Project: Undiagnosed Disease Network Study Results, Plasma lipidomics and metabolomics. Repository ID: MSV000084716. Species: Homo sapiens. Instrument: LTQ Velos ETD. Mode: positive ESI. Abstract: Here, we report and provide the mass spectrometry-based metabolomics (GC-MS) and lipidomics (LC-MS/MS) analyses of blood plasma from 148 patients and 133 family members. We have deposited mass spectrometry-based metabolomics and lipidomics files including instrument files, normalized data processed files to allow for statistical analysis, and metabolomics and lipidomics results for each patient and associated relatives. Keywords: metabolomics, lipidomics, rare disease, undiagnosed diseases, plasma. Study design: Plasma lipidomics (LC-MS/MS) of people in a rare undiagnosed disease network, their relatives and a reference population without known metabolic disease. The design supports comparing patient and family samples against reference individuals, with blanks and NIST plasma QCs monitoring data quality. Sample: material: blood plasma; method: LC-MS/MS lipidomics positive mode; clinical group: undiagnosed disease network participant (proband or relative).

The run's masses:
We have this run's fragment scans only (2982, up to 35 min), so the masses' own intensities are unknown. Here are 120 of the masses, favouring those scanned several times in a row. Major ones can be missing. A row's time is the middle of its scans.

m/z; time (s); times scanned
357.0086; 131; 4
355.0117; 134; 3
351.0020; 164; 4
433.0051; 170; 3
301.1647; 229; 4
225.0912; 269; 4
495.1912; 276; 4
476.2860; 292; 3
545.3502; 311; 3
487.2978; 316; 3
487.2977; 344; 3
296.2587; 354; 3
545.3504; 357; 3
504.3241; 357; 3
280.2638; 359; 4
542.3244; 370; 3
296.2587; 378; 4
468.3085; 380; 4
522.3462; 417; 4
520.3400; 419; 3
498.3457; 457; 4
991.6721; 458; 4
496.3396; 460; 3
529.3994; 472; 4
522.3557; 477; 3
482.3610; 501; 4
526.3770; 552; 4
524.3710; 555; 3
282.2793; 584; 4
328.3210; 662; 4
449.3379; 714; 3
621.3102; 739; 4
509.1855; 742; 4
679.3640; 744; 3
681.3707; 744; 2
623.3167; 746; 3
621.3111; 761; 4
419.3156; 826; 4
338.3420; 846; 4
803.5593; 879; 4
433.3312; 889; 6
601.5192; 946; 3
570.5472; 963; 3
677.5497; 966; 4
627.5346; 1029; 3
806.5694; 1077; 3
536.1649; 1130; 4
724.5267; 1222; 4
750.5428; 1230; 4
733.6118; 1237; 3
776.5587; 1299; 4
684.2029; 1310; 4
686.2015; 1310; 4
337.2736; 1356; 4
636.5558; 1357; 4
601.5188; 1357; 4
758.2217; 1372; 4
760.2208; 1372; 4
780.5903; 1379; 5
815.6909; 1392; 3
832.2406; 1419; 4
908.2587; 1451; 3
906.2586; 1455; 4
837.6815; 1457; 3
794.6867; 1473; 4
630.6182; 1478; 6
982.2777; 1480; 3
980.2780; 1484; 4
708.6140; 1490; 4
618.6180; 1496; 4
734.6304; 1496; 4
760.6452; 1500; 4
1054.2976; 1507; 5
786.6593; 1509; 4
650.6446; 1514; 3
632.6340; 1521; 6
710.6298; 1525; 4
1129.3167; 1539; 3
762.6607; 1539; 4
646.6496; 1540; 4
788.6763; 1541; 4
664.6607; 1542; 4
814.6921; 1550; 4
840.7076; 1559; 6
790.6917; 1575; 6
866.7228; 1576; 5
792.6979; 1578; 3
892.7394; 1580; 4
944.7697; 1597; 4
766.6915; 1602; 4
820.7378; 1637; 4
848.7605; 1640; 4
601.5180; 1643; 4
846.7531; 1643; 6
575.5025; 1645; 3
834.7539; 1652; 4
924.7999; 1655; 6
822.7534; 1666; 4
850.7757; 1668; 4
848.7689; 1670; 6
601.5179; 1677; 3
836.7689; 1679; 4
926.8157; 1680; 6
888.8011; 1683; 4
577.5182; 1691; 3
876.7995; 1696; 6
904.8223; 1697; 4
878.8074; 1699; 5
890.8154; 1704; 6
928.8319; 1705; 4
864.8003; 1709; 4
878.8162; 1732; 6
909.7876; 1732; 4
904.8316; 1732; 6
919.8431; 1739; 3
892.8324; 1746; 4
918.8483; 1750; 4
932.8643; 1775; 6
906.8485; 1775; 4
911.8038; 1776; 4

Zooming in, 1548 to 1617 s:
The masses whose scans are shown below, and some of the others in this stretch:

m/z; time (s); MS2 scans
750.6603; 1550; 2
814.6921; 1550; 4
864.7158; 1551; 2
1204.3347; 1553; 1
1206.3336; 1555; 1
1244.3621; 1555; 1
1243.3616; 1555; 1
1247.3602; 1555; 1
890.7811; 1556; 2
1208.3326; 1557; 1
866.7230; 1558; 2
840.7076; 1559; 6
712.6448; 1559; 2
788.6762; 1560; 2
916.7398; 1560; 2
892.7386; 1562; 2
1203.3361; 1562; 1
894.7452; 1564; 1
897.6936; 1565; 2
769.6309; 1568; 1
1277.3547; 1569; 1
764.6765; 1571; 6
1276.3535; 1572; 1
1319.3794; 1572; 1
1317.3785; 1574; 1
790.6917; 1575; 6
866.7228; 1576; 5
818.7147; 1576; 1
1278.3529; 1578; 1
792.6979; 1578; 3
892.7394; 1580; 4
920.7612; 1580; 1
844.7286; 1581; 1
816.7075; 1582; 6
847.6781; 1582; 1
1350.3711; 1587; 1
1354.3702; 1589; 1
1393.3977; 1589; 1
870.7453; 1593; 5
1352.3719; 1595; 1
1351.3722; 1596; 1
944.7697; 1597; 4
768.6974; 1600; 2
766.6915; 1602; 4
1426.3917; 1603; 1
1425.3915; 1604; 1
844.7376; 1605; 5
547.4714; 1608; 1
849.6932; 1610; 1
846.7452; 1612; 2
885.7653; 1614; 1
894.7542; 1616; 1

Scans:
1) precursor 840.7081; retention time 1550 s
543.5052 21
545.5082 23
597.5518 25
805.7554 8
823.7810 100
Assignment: Best ion formula, uncertain: C53H94NO6+. This scan alone may not settle the call. Much of the strong signal is not assigned to this ion.

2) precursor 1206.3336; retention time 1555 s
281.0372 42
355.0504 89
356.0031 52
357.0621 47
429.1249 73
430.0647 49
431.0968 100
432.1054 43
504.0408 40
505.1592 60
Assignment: Likely siloxane background ion. This scan alone may not settle the call. (p = 0.93)

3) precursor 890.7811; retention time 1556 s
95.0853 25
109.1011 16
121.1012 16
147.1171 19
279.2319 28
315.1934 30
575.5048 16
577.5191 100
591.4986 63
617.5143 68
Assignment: Best ion formula, uncertain: C55H104NO7+.
Fragment ions: 95.0853 C7H11+ | 109.1011 C8H13+ | 121.1012 C9H13+ | 147.1171 C11H15+ | 279.2319 C18H31O2+ | 575.5048 C37H67O4+ | 577.5191 C37H69O4+ | 591.4986 C37H67O5+ | 617.5143 C39H69O5+

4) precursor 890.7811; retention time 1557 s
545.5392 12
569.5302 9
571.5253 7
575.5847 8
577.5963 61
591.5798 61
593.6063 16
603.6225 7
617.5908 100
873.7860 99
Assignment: Ion formula C55H104NO7+; adduct and structure open. This scan alone may not settle the call.

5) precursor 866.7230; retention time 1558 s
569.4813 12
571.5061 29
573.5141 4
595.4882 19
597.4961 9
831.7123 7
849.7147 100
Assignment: Best ion formula, uncertain: C55H96NO6+.

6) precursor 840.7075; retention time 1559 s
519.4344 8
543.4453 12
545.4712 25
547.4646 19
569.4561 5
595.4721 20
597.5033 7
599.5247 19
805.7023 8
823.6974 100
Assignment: Ion formula C53H94NO6+; adduct and structure open.

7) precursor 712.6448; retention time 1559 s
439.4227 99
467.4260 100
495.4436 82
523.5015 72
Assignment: Best ion formula, uncertain: C43H86NO6+. This scan alone may not settle the call.

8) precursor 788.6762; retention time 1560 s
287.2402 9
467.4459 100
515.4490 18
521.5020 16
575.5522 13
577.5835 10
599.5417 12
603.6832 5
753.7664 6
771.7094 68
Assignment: Best ion formula, uncertain: C49H90NO6+.

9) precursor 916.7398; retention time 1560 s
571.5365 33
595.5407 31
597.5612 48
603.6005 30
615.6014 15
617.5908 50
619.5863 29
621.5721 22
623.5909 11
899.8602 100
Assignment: Best ion formula, uncertain: C59H98NO6+.

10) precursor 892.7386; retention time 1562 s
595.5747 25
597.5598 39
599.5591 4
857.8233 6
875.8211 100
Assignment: Best ion formula, uncertain: C57H98NO6+. Much of the strong signal is not assigned to this ion.

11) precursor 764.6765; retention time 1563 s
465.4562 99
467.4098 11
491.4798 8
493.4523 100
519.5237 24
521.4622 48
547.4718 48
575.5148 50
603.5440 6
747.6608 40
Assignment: Ion formula C47H90NO6+; adduct and structure open.

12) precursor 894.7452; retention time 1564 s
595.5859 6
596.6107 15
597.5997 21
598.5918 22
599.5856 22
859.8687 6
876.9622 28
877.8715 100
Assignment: Best ion formula, uncertain: C57H98NO6+. The selected precursor is its M+2 isotope peak.

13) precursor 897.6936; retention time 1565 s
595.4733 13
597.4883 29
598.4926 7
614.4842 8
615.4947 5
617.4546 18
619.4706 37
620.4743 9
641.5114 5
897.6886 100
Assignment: Formula: undetermined. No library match.

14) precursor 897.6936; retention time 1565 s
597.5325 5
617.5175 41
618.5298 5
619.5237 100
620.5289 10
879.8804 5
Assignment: Likely formula C57H94O6 ([M+Na]+, ion C57H94NaO6+). (p = 0.89) Likely class: Glycerolipids. This scan alone may not settle the call.

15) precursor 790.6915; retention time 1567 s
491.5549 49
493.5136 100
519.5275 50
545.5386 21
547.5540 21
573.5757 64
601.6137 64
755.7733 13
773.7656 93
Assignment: Ion formula C49H92NO6+; adduct and structure open. This scan alone may not settle the call. Much of the strong signal is not assigned to this ion.

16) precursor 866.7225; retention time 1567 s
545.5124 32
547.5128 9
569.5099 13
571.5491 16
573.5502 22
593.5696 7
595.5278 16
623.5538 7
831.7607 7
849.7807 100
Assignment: Best ion formula, uncertain: C55H96NO6+. Much of the strong signal is not assigned to this ion.

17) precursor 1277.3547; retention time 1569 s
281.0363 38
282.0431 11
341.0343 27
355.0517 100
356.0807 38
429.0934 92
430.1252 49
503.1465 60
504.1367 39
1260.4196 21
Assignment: Likely siloxane background ion. This scan alone may not settle the call. (p = 0.93)

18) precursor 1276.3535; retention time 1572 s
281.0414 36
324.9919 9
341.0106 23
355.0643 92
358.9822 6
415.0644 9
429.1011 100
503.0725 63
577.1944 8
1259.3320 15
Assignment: Likely siloxane background ion. This scan alone may not settle the call. (p = 0.93)

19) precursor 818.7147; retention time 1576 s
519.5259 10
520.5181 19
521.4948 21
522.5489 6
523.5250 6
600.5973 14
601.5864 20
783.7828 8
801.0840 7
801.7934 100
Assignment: Best ion formula, uncertain: C51H94NO6+. The selected precursor is its M+2 isotope peak.

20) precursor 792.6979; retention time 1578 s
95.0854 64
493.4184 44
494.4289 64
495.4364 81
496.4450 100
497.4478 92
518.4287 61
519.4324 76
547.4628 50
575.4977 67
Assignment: Best ion formula, uncertain: C49H92NO6+. The selected precursor is its M+2 isotope peak.

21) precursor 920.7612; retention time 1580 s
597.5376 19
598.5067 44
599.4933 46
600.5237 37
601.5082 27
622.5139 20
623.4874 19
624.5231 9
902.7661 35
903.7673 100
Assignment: Best ion formula, uncertain: C59H100NO6+. The selected precursor is its M+2 isotope peak. (p = 0.75)

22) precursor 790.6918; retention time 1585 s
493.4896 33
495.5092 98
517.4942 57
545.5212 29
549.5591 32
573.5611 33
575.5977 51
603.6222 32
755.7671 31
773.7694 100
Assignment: Ion formula C49H92NO6+; adduct and structure open. This scan alone may not settle the call.

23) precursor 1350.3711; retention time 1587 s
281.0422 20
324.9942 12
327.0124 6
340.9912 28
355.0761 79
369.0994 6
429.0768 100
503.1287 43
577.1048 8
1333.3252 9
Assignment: Likely siloxane background ion. This scan alone may not settle the call. (p = 0.93)

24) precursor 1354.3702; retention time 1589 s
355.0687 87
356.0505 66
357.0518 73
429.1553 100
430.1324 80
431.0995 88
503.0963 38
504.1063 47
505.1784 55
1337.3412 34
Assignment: Likely siloxane background ion. This scan alone may not settle the call. (p = 0.93)

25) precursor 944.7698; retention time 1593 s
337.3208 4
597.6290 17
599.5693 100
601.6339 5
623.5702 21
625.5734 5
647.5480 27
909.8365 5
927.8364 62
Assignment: Ion formula C61H102NO6+; adduct and structure open. This scan alone may not settle the call.

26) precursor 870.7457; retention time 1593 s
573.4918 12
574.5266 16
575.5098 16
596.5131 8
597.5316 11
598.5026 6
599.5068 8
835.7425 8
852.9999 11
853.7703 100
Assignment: Ion formula C55H98NO6+; adduct and structure open. The selected precursor is its M+2 isotope peak.

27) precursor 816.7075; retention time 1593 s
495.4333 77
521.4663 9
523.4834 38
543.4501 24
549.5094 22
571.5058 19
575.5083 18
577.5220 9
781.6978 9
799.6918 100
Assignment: Ion formula C51H94NO6+; adduct and structure open.

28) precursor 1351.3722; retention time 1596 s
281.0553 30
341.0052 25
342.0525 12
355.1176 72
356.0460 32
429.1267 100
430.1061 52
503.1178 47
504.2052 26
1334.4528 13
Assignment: Likely siloxane background ion. This scan alone may not settle the call. (p = 0.93)

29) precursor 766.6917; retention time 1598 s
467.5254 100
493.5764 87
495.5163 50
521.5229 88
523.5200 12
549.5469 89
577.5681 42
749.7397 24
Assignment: Ion formula C47H92NO6+; adduct and structure open. This scan alone may not settle the call.

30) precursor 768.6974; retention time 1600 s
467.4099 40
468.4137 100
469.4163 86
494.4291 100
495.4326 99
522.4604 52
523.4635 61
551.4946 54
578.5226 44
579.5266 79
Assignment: Best ion formula, uncertain: C47H92NO6+. The selected precursor is its M+2 isotope peak.

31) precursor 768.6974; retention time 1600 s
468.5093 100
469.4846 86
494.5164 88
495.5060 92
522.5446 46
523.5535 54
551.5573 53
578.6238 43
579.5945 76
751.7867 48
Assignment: Best ion formula, uncertain: C47H92NO6+. The selected precursor is its M+2 isotope peak.

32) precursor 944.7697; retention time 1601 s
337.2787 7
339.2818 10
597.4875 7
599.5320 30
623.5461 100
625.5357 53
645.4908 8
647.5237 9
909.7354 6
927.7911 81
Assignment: Best ion formula, uncertain: C61H102NO6+. (p = 0.84).
Fragment ions: 597.4875 C39H65O4+ | 625.5357 C45H69O+ | 645.4908 C43H65O4+ | 647.5237 C40H71O6+ | 909.7354 C61H97O5+

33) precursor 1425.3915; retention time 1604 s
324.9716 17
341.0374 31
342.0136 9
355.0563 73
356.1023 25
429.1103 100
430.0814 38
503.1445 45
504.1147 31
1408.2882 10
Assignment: Likely siloxane background ion. This scan alone may not settle the call. (p = 0.93)

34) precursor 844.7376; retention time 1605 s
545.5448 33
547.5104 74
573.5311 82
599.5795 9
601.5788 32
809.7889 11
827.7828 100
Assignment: Ion formula C53H98NO6+; adduct and structure open. (p = 0.98). Likely class: Glycerolipids. This scan alone may not settle the call.
Fragment ions: 547.5104 C36H67O3+ | 599.5795 C41H75O2+ | 601.5788 C37H77O5+

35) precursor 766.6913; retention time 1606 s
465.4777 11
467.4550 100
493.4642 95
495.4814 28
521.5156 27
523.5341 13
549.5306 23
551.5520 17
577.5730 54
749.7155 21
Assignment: Ion formula C47H92NO6+; adduct and structure open. This scan alone may not settle the call.

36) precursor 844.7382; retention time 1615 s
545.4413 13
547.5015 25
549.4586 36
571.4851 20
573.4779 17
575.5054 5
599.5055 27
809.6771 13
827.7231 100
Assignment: Ion formula C53H98NO6+; adduct and structure open.

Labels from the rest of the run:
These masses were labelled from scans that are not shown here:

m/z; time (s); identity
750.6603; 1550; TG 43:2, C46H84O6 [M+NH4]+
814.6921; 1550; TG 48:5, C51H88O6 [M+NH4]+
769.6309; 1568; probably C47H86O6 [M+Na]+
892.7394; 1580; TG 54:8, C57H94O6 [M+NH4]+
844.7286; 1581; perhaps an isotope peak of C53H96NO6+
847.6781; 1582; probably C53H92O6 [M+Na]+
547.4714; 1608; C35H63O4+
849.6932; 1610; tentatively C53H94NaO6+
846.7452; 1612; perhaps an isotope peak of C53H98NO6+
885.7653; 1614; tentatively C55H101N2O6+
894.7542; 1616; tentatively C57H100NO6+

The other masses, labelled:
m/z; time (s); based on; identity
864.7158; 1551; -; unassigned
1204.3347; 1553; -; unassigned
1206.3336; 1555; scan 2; probably a siloxane background ion
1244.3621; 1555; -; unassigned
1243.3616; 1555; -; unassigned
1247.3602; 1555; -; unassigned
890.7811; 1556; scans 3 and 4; tentatively C55H104NO7+
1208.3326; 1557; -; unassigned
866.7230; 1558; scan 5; tentatively C55H96NO6+
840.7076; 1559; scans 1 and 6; tentatively C53H94NO6+ (the spectrum may be mixed)
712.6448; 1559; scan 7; tentatively C43H86NO6+
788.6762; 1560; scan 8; tentatively C49H90NO6+
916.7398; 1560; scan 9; tentatively C59H98NO6+
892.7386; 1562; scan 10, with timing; probably [M+NH4]+ of the molecule that gives 897.6936 (C57H94O6)
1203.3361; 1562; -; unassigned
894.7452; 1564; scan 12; perhaps an isotope peak of C57H98NO6+
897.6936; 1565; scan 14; probably C57H94O6 [M+Na]+
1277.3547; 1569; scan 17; probably a siloxane background ion
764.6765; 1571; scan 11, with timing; probably [M+NH4]+ of the molecule that gives 769.6309 (C47H86O6)
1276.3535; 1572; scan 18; probably a siloxane background ion
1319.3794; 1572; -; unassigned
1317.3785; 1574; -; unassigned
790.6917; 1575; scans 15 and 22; probably C49H92NO6+ (the spectrum may be mixed)
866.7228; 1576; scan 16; tentatively C55H96NO6+ (the spectrum may be mixed)
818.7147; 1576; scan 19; perhaps an isotope peak of C51H94NO6+
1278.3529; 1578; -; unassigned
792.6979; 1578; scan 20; perhaps an isotope peak of C49H92NO6+
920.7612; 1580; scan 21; perhaps an isotope peak of C59H100NO6+
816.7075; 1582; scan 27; probably C51H94NO6+
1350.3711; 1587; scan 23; probably a siloxane background ion
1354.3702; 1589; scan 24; probably a siloxane background ion
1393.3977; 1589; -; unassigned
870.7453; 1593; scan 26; perhaps an isotope peak of C55H98NO6+
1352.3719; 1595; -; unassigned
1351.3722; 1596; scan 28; probably a siloxane background ion
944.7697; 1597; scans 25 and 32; probably C61H102NO6+
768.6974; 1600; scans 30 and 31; perhaps an isotope peak of C47H92NO6+
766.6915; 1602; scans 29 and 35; probably C47H92NO6+
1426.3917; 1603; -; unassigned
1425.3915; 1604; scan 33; probably a siloxane background ion
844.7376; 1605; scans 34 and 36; probably C53H98NO6+

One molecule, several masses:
- At 1565 s, 2 masses probably come from one molecule, C57H94O6: 897.6936 [M+Na]+ and 892.7386 [M+NH4]+.
- At 1568 s, 2 masses probably come from one molecule, C47H86O6: 769.6309 [M+Na]+ and 764.6765 [M+NH4]+.